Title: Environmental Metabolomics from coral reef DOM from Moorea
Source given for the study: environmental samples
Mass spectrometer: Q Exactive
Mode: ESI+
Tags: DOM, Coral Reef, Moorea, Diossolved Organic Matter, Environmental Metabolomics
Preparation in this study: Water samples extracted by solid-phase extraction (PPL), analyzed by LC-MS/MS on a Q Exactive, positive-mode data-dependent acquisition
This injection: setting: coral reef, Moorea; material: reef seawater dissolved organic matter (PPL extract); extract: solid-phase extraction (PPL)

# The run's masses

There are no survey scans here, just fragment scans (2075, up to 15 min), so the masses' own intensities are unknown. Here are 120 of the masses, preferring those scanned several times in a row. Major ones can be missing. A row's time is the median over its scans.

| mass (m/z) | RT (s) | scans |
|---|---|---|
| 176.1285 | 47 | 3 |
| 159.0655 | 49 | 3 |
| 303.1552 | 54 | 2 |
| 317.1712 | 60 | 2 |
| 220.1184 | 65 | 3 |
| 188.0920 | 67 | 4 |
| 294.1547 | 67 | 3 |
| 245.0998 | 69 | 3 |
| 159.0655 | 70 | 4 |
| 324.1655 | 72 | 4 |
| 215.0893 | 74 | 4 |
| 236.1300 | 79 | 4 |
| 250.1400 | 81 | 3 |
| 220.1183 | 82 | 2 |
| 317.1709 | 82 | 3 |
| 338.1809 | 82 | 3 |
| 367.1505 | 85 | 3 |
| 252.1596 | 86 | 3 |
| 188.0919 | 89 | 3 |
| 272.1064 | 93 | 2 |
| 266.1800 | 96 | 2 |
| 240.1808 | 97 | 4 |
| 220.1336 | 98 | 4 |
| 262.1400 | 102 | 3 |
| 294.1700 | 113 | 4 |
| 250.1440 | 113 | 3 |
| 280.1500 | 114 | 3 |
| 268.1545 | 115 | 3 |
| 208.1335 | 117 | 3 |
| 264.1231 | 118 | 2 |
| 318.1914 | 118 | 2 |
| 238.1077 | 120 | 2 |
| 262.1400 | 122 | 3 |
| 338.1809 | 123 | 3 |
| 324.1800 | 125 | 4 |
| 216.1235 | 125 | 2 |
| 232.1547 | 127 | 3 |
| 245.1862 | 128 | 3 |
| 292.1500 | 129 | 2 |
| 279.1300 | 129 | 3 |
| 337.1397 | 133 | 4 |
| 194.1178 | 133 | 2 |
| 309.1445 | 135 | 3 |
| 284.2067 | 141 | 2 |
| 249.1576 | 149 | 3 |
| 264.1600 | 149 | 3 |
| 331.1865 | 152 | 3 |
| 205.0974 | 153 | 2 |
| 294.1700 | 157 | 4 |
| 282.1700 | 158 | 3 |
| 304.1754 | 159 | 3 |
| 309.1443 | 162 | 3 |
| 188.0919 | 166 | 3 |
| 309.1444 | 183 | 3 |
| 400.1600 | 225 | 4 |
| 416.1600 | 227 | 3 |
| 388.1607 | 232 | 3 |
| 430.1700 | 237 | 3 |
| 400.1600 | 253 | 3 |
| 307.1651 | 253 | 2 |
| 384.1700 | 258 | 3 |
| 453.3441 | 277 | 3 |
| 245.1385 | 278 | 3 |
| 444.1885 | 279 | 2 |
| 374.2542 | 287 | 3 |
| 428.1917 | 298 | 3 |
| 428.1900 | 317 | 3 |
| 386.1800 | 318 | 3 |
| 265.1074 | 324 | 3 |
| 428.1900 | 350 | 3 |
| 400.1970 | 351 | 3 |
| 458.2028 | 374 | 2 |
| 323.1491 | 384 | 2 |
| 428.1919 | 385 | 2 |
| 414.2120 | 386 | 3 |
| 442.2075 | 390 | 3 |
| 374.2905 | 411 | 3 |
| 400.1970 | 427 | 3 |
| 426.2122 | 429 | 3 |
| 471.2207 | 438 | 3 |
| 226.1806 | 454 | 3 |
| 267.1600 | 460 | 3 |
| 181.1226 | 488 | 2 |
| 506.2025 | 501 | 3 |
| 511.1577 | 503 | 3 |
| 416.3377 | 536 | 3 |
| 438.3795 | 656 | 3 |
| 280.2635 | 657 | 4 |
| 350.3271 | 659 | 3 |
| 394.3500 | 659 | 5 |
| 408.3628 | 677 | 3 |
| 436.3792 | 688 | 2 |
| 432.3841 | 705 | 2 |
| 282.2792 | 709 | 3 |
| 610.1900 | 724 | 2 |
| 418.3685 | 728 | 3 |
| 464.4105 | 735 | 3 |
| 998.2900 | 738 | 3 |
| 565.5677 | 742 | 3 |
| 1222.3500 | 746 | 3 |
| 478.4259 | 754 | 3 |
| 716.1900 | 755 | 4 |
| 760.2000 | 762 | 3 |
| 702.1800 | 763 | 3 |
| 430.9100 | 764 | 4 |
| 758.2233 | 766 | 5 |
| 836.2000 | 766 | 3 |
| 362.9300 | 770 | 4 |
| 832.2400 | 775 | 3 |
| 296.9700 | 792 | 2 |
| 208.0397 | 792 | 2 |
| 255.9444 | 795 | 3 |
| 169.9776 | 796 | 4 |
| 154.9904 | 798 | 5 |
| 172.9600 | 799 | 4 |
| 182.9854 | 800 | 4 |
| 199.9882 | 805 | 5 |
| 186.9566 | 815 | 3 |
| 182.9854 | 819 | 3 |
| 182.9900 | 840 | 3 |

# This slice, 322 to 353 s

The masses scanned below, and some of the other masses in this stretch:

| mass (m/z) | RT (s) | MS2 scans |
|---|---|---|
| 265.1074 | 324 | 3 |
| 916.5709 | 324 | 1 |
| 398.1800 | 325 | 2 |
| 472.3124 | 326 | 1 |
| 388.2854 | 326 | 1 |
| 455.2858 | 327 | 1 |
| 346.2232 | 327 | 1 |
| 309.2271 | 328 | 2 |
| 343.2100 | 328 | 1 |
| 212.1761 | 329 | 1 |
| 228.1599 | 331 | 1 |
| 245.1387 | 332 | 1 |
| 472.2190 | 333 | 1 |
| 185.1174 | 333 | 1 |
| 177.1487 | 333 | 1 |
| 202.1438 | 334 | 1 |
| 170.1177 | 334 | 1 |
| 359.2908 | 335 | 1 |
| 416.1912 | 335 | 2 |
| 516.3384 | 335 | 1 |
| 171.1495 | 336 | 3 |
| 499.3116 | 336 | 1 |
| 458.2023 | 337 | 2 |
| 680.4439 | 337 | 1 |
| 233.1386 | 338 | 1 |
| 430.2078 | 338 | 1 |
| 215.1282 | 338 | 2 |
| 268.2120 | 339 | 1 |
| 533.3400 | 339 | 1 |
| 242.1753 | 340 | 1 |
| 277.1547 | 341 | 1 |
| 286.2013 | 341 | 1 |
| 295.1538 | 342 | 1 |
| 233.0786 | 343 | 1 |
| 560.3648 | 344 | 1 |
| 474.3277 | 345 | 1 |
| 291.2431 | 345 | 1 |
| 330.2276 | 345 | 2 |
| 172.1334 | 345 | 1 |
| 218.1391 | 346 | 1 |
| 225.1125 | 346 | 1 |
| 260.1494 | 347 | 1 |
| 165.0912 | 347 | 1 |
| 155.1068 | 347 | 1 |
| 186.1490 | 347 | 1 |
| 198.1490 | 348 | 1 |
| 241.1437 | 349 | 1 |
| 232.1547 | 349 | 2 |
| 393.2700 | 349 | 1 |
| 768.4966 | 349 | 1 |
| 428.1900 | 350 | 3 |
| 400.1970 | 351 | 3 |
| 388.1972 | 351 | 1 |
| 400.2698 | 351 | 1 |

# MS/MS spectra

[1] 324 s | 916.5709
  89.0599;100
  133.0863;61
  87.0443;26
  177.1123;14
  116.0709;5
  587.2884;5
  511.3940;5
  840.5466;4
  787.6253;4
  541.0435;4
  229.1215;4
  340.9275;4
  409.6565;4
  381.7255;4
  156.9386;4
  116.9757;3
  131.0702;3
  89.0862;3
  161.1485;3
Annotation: [M+NH4]+ of C40H82O21, probably OCCOCCOCCOCCOCCOCCOCCOCCOCCOCCOCCOCCOCCOCCOCCOCCOCCOCCOCCOCCO.
Ranked candidates for C40H82O21 [M+NH4]+: OCCOCCOCCOCCOCCOCCOCCOCCOCCOCCOCCOCCOCCOCCOCCOCCOCCOCCOCCOCCO (75%); none of these (25%)
Annotated peaks: 177.1123 = C8H17O4+; 133.0863 = C6H13O3+; 89.0599 = C4H9O2+; 87.0443 = C4H7O2+

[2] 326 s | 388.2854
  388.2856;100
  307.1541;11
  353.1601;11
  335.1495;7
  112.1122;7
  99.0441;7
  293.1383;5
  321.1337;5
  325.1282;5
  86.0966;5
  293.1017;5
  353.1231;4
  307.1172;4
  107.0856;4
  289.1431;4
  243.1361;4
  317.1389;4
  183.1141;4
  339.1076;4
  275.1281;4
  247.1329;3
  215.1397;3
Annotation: Ion formula probably C24H38NO3+. This scan alone may not settle the call.

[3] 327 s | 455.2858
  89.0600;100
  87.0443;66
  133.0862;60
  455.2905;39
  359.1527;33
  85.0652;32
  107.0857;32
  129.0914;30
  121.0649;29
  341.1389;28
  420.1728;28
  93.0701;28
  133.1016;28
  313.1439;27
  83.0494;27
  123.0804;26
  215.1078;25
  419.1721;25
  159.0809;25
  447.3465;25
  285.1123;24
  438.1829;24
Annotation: Ion formula probably C21H43O10+. This ion alone may not settle the call.
Annotated peaks: 455.2905 = C21H43O10+ (precursor); 215.1078 = C14H15O2+; 159.0809 = C11H11O+; 133.1016 = C10H13+; 133.0862 = C6H13O3+; 129.0914 = C7H13O2+; 123.0804 = C8H11O+; 121.0649 = C8H9O+; 107.0857 = C8H11+; 93.0701 = C7H9+; 89.0600 = C4H9O2+; 87.0443 = C4H7O2+; 85.0652 = C5H9O+; 83.0494 = C5H7O+

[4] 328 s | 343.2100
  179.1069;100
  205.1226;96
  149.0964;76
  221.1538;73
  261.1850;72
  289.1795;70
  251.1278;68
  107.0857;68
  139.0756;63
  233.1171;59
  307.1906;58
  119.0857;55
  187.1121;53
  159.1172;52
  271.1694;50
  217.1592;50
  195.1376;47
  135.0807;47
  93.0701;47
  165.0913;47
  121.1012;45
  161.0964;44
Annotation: Fragments with one fitting formula: 165.0913 C10H13O2+, 159.1172 C12H15+, 149.0964 C10H13O+, 139.0756 C8H11O2+, 135.0807 C9H11O+, 121.1012 C9H13+, 119.0857 C9H11+, 107.0857 C8H11+, 93.0701 C7H9+. Formula: undetermined. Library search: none.

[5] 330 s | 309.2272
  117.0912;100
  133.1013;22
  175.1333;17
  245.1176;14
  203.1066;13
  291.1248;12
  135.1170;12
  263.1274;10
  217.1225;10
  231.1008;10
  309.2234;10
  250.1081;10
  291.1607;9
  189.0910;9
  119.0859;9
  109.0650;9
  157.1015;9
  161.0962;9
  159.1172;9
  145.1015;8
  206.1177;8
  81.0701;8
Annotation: Ion formula probably C15H33O6+.
Ranked candidates for C15H32O6 [M+H]+: PPG (5), CC(O)COC(C)COC(C)COC(C)COC(C)CO (21%); CC(O)COC(C)COCC(C)OCC(C)OCC(C)O (5%); CC(O)COCC(C)OC(C)COCC(C)OC(C)CO (4%); none of these (70%)
Annotated peaks: 175.1333 = C9H19O3+; 161.0962 = C11H13O+; 159.1172 = C12H15+; 157.1015 = C12H13+; 145.1015 = C11H13+; 135.1170 = C10H15+; 133.1013 = C10H13+; 119.0859 = C9H11+; 117.0912 = C6H13O2+; 109.0650 = C7H9O+; 81.0701 = C6H9+

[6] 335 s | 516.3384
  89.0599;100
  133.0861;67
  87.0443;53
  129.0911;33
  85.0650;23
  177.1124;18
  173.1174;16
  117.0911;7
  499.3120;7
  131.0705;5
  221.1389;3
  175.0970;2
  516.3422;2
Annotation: [M+NH4]+ of C23H46O11; best candidate, uncertain: C=CCOCCOCCOCCOCCOCCOCCOCCOCCOCCOCCO.
Ranked candidates for C23H46O11 [M+NH4]+: C=CCOCCOCCOCCOCCOCCOCCOCCOCCOCCOCCO (61%); none of these (39%)
Annotated peaks: 516.3422 = C23H50NO11+ (precursor); 499.3120 = C23H47O11+ (loss of NH3); 177.1124 = C8H17O4+; 173.1174 = C9H17O3+; 133.0861 = C6H13O3+; 131.0705 = C6H11O3+; 129.0911 = C7H13O2+; 117.0911 = C6H13O2+; 89.0599 = C4H9O2+; 87.0443 = C4H7O2+; 85.0650 = C5H9O+

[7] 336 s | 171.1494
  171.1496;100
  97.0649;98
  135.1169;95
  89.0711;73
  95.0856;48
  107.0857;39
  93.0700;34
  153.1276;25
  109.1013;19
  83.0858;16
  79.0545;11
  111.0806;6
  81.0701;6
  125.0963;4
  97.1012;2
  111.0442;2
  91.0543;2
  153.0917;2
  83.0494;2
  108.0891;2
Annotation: Ion C9H19N2O+, likely [M+H]+ of C9H18N2O; structure open.
Annotated peaks: 171.1496 = C9H19N2O+ (precursor); 111.0806 = C7H11O+ (loss of C2H8N2); 109.1013 = C8H13+ (loss of CH6N2O); 107.0857 = C8H11+; 97.0649 = C6H9O+ (loss of C3H10N2); 95.0856 = C7H11+ (loss of C2H8N2O); 93.0700 = C7H9+; 89.0711 = C3H9N2O+ (loss of C6H10); 83.0858 = C6H11+ (loss of C3H8N2O); 81.0701 = C6H9+ (loss of C3H10N2O); 79.0545 = C6H7+

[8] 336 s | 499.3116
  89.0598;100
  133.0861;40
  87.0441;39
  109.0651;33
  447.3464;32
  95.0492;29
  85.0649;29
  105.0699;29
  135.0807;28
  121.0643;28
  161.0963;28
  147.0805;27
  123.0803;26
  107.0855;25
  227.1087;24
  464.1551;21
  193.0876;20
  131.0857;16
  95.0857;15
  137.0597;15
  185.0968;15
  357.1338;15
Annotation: Comes out with scan 6, and the two masses fit one molecule, C23H46O11, as [M+NH4]+ there and [M+H]+ here. Going by this scan only: Fragments with one fitting formula: 135.0807 C9H11O+, 133.0861 C6H13O3+, 131.0857 C10H11+, 123.0803 C8H11O+, 109.0651 C7H9O+, 107.0855 C8H11+, 105.0699 C8H9+, 95.0857 C7H11+, 95.0492 C6H7O+, 89.0598 C4H9O2+, 87.0441 C4H7O2+, 85.0649 C5H9O+. Possible markers: 133.0861 (polyethylene glycol unit), 89.0598 (polyethylene glycol unit). Formula: undetermined. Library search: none.

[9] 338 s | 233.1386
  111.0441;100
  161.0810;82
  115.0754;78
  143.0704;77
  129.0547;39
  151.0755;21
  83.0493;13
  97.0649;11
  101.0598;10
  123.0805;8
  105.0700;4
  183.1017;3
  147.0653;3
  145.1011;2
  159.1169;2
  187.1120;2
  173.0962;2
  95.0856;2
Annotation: Ion C11H21O5+, likely [M+H]+ of C11H20O5; structure open. Likely class: Hydroxy acids and derivatives.
Ranked candidates for C11H20O5 [M+H]+: 6-O-(4-hydroxybutyl) 1-O-methyl hexanedioate, COC(=O)CCCCC(=O)OCCCCO (15%); 7-(4-hydroxybutoxy)-7-oxoheptanoic acid, O=C(O)CCCCCC(=O)OCCCCO (9%); 7-(3-hydroxybutoxy)-7-oxoheptanoic acid, CC(O)CCOC(=O)CCCCCC(=O)O (4%); none of these (72%)
Annotated peaks: 161.0810 = C7H13O4+ (loss of C4H8O); 151.0755 = C9H11O2+; 143.0704 = C7H11O3+ (loss of C4H10O2); 129.0547 = C6H9O3+; 123.0805 = C8H11O+; 115.0754 = C6H11O2+; 111.0441 = C6H7O2+; 101.0598 = C5H9O2+; 97.0649 = C6H9O+; 83.0493 = C5H7O+

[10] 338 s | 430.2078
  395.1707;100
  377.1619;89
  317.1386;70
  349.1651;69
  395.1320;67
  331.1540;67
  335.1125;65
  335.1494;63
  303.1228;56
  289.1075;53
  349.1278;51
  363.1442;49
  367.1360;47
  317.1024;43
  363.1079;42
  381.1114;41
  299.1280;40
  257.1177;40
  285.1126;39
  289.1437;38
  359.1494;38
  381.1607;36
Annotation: Ion C20H32NO9+, likely [M+NH4]+ of C20H28O9; structure open.
Annotated peaks: 395.1707 = C20H27O8+ (loss of H2O + NH3); 363.1442 = C19H23O7+; 359.1494 = C20H23O6+; 349.1651 = C19H25O6+; 349.1278 = C18H21O7+; 335.1494 = C18H23O6+; 335.1125 = C17H19O7+; 331.1540 = C19H23O5+; 317.1386 = C18H21O5+; 317.1024 = C17H17O6+; 303.1228 = C17H19O5+; 299.1280 = C18H19O4+; 289.1437 = C17H21O4+; 285.1126 = C17H17O4+

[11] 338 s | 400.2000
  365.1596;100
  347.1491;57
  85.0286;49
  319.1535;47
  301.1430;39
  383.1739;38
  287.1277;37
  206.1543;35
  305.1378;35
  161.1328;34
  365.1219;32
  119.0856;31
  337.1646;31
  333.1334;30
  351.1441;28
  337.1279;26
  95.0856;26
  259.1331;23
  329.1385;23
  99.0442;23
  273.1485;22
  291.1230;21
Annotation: Mass differences fit NH3 to 383.1739. Fragments with one fitting formula: 161.1328 C12H17+, 119.0856 C9H11+, 99.0442 C5H7O2+, 95.0856 C7H11+, 85.0286 C4H5O2+. Formula: undetermined. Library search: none.

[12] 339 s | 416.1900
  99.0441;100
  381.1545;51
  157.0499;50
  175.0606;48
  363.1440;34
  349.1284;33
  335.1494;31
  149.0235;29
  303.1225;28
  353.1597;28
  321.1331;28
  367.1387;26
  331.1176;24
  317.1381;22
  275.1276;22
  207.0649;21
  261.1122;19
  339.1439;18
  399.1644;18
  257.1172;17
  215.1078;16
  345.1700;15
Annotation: Ion C19H30NO9+, likely [M+NH4]+ of C19H26O9; structure open.
Annotated peaks: 399.1644 = C19H27O9+ (loss of NH3); 381.1545 = C19H25O8+ (loss of H2O + NH3); 367.1387 = C18H23O8+; 363.1440 = C19H23O7+ (loss of 2 H2O + NH3); 353.1597 = C18H25O7+ (loss of CH5NO2); 349.1284 = C18H21O7+; 339.1439 = C17H23O7+ (loss of C2H7NO2); 335.1494 = C18H23O6+; 331.1176 = C18H19O6+; 321.1331 = C17H21O6+; 317.1381 = C18H21O5+; 303.1225 = C17H19O5+; 275.1276 = C16H19O4+; 257.1172 = C16H17O3+; 215.1078 = C14H15O2+; 207.0649 = C11H11O4+; 175.0606 = C7H11O5+; 157.0499 = C7H9O4+; 149.0235 = C8H5O3+; 99.0441 = C5H7O2+

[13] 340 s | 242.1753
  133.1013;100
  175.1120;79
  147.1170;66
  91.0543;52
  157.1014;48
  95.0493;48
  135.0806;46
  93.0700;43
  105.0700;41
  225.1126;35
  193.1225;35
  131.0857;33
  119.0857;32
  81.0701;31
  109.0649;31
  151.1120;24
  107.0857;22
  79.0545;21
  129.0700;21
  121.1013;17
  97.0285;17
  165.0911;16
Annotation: Ion C13H24NO3+, likely [M+NH4]+ of C13H20O3; structure open.
Annotated peaks: 193.1225 = C12H17O2+; 175.1120 = C12H15O+; 165.0911 = C10H13O2+; 157.1014 = C12H13+; 151.1120 = C10H15O+ (loss of C3H9NO2); 147.1170 = C11H15+; 133.1013 = C10H13+; 131.0857 = C10H11+; 129.0700 = C10H9+; 121.1013 = C9H13+; 119.0857 = C9H11+; 109.0649 = C7H9O+; 107.0857 = C8H11+; 105.0700 = C8H9+; 97.0285 = C5H5O2+; 95.0493 = C6H7O+; 93.0700 = C7H9+; 91.0543 = C7H7+; 81.0701 = C6H9+; 79.0545 = C6H7+

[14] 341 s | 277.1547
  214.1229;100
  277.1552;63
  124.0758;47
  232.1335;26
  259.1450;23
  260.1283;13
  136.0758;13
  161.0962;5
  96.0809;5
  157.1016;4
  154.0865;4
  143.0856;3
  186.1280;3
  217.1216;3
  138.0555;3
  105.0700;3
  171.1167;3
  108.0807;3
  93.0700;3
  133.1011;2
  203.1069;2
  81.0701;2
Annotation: Composition C15H21N2O3+; not identified further.
Annotated peaks: 277.1552 = C15H21N2O3+ (precursor); 260.1283 = C15H18NO3+ (loss of NH3); 259.1450 = C15H19N2O2+ (loss of H2O); 232.1335 = C14H18NO2+ (loss of CH3NO); 214.1229 = C14H16NO+ (loss of CH5NO2); 161.0962 = C11H13O+; 157.1016 = C12H13+; 136.0758 = C8H10NO+; 124.0758 = C7H10NO+; 96.0809 = C6H10N+

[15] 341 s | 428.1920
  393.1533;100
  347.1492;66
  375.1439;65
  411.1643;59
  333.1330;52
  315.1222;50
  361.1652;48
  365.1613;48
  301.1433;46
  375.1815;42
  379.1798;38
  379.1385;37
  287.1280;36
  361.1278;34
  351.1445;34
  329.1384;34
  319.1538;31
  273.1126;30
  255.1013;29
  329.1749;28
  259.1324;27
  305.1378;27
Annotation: Ion C20H30NO9+, likely [M+NH4]+ of C20H26O9; structure open.
Annotated peaks: 411.1643 = C20H27O9+ (loss of NH3); 379.1385 = C19H23O8+; 375.1439 = C20H23O7+ (loss of 2 H2O + NH3); 361.1278 = C19H21O7+; 351.1445 = C18H23O7+ (loss of C2H7NO2); 347.1492 = C19H23O6+; 333.1330 = C18H21O6+; 329.1384 = C19H21O5+; 319.1538 = C18H23O5+; 315.1222 = C18H19O5+; 305.1378 = C17H21O5+; 301.1433 = C18H21O4+; 287.1280 = C17H19O4+; 259.1324 = C16H19O3+

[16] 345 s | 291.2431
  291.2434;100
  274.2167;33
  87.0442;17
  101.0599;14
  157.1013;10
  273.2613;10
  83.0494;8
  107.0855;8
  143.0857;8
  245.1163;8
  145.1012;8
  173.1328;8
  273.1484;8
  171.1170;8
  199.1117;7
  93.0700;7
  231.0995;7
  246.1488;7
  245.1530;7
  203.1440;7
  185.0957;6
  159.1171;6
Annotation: Ion formula probably C18H31N2O+.
Annotated peaks: 291.2434 = C18H31N2O+ (precursor); 274.2167 = C18H28NO+ (loss of NH3); 203.1440 = C14H19O+ (loss of C4H12N2); 173.1328 = C13H17+; 159.1171 = C12H15+; 157.1013 = C12H13+; 145.1012 = C11H13+; 143.0857 = C11H11+; 107.0855 = C8H11+; 93.0700 = C7H9+; 83.0494 = C5H7O+

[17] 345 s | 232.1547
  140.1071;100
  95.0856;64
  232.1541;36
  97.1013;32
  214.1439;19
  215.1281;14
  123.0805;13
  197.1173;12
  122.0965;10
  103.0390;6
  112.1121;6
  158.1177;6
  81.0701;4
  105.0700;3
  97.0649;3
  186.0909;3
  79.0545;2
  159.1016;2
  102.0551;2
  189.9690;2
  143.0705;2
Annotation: Composition C11H22NO4+; not identified further.
Annotated peaks: 232.1541 = C11H22NO4+ (precursor); 215.1281 = C11H19O4+ (loss of NH3); 214.1439 = C11H20NO3+ (loss of H2O); 197.1173 = C11H17O3+ (loss of H2O + NH3); 158.1177 = C8H16NO2+ (loss of C3H6O2); 140.1071 = C8H14NO+ (loss of C3H8O3); 123.0805 = C8H11O+; 122.0965 = C8H12N+; 112.1121 = C7H14N+; 103.0390 = C4H7O3+; 97.1013 = C7H13+; 95.0856 = C7H11+; 81.0701 = C6H9+

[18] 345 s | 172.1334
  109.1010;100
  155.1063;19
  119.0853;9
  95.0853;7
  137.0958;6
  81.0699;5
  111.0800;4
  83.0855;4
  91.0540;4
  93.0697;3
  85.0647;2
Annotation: Composition C9H18NO2+; not identified further.
Annotated peaks: 155.1063 = C9H15O2+ (loss of NH3); 137.0958 = C9H13O+ (loss of H2O + NH3); 119.0853 = C9H11+ (loss of 2 H2O + NH3); 111.0800 = C7H11O+ (loss of C2H7NO); 109.1010 = C8H13+ (loss of CH5NO2); 95.0853 = C7H11+ (loss of C2H7NO2); 83.0855 = C6H11+ (loss of C3H7NO2); 81.0699 = C6H9+ (loss of C3H9NO2)

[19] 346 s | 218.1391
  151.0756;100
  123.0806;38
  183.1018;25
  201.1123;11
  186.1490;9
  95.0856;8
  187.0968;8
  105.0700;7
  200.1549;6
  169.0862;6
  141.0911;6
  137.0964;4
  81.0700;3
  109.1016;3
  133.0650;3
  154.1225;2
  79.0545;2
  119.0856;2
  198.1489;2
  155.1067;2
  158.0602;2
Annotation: Composition C10H20NO4+; not identified further.
Annotated peaks: 201.1123 = C10H17O4+ (loss of NH3); 187.0968 = C9H15O4+ (loss of CH5N); 183.1018 = C10H15O3+ (loss of H2O + NH3); 169.0862 = C9H13O3+; 151.0756 = C9H11O2+; 141.0911 = C8H13O2+ (loss of C2H7NO2); 123.0806 = C8H11O+; 105.0700 = C8H9+; 95.0856 = C7H11+

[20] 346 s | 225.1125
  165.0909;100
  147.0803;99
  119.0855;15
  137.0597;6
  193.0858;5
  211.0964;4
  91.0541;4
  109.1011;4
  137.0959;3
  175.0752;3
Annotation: Ion C12H17O4+, likely [M+H]+ of C12H16O4; structure open.
Annotated peaks: 211.0964 = C11H15O4+ (loss of CH2); 193.0858 = C11H13O3+ (loss of CH4O); 165.0909 = C10H13O2+ (loss of C2H4O2); 147.0803 = C10H11O+ (loss of C2H6O3); 137.0597 = C8H9O2+ (loss of C4H8O2); 119.0855 = C9H11+

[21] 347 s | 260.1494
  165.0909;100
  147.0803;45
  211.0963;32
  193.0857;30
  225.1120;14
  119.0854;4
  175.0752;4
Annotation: Ion C12H22NO5+, likely [M+NH4]+ of C12H18O5; structure open.
Annotated peaks: 225.1120 = C12H17O4+ (loss of H2O + NH3); 211.0963 = C11H15O4+; 193.0857 = C11H13O3+; 165.0909 = C10H13O2+; 147.0803 = C10H11O+

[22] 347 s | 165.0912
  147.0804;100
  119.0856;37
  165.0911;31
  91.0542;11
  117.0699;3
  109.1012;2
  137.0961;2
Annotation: Composition C10H13O2+; not identified further.
Annotated peaks: 165.0911 = C10H13O2+ (precursor); 147.0804 = C10H11O+ (loss of H2O); 119.0856 = C9H11+ (loss of CH2O2); 91.0542 = C7H7+ (loss of C3H6O2)

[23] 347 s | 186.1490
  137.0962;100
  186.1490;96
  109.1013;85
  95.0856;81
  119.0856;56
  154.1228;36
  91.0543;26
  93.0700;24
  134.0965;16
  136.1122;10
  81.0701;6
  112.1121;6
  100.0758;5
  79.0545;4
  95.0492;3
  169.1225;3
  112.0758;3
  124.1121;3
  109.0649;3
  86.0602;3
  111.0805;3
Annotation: Composition C10H20NO2+; not identified further.
Annotated peaks: 186.1490 = C10H20NO2+ (precursor); 154.1228 = C9H16NO+ (loss of CH4O); 137.0962 = C9H13O+; 136.1122 = C9H14N+; 134.0965 = C9H12N+; 119.0856 = C9H11+; 112.1121 = C7H14N+ (loss of C3H6O2); 109.1013 = C8H13+ (loss of C2H7NO2); 100.0758 = C5H10NO+ (loss of C5H10O); 95.0856 = C7H11+ (loss of C3H9NO2); 93.0700 = C7H9+; 91.0543 = C7H7+; 81.0701 = C6H9+; 79.0545 = C6H7+

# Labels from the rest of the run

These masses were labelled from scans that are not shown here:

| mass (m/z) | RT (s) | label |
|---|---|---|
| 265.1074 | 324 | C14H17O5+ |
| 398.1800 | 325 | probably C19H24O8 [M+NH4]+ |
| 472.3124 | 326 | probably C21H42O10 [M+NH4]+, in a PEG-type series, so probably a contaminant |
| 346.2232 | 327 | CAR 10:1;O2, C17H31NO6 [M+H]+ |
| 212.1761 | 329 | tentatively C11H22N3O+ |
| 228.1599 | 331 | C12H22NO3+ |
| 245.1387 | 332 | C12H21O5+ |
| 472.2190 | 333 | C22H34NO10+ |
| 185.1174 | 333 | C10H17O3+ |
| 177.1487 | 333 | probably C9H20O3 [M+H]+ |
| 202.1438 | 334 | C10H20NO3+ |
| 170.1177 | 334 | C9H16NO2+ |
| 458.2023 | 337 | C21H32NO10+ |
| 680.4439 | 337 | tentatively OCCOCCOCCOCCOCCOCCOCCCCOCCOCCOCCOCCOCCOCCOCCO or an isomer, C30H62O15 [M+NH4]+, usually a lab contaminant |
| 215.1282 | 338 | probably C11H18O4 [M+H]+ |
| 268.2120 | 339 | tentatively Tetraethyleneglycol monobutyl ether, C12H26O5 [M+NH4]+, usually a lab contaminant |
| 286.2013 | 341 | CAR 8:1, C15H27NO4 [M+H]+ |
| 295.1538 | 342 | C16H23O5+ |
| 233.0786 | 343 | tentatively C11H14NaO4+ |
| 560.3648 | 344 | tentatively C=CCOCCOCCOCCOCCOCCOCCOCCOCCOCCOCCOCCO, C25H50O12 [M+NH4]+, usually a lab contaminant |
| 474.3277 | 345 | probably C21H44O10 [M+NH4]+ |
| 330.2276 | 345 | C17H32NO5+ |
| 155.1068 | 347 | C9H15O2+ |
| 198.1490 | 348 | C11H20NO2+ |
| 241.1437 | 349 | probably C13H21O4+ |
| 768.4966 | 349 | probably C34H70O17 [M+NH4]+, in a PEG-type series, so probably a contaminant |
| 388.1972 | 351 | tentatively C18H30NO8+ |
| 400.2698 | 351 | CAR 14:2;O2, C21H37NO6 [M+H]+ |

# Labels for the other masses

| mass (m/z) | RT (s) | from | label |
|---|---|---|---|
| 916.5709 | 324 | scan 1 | likely OCCOCCOCCOCCOCCOCCOCCOCCOCCOCCOCCOCCOCCOCCOCCOCCOCCOCCOCCOCCO, C40H82O21 [M+NH4]+, usually a lab contaminant |
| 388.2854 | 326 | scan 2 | tentatively C24H38NO3+ |
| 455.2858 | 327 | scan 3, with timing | probably [M+H]+ of the molecule that gives 472.3124 (C21H42O10), in a PEG-type series, so probably a contaminant |
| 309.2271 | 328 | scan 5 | tentatively C15H33O6+ |
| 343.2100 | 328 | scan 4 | unlabelled |
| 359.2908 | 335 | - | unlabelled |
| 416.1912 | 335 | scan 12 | probably C19H26O9 [M+NH4]+ |
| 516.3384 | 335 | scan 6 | tentatively C=CCOCCOCCOCCOCCOCCOCCOCCOCCOCCOCCO, C23H46O11 [M+NH4]+, usually a lab contaminant |
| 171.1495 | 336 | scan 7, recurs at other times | probably C9H18N2O [M+H]+ (perhaps background, or a peak's tail) |
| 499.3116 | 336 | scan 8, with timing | probably [M+H]+ of the molecule that gives 516.3384 (tentatively C=CCOCCOCCOCCOCCOCCOCCOCCOCCOCCOCCO), usually a lab contaminant |
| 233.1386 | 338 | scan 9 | probably C11H20O5 [M+H]+ |
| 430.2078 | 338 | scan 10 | probably C20H28O9 [M+NH4]+ |
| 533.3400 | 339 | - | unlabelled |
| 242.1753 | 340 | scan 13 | probably C13H20O3 [M+NH4]+ |
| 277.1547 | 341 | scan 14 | C15H21N2O3+ |
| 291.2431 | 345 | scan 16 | tentatively C18H31N2O+ |
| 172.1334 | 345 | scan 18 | C9H18NO2+ |
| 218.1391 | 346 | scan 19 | C10H20NO4+ |
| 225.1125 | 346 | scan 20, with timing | probably [M+H-H2O]+ of the molecule that gives 260.1494 (C12H18O5) |
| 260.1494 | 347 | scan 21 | probably C12H18O5 [M+NH4]+ |
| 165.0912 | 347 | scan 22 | C10H13O2+ |
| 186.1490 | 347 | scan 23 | C10H20NO2+ |
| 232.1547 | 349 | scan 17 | C11H22NO4+ |
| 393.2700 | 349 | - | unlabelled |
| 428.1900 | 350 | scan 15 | probably C20H26O9 [M+NH4]+ |
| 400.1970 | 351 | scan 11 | unlabelled |

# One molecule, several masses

- At 326 s, 2 masses probably come from one molecule, C21H42O10, in a PEG-type series, so probably a contaminant: 472.3124 [M+NH4]+ and 455.2858 [M+H]+.
- At 335 s, 2 masses probably come from one molecule, tentatively C=CCOCCOCCOCCOCCOCCOCCOCCOCCOCCOCCO (C23H46O11), usually a lab contaminant: 516.3384 [M+NH4]+ and 499.3116 [M+H]+.
- At 347 s, 2 masses probably come from one molecule, C12H18O5: 260.1494 [M+NH4]+ and 225.1125 [M+H-H2O]+.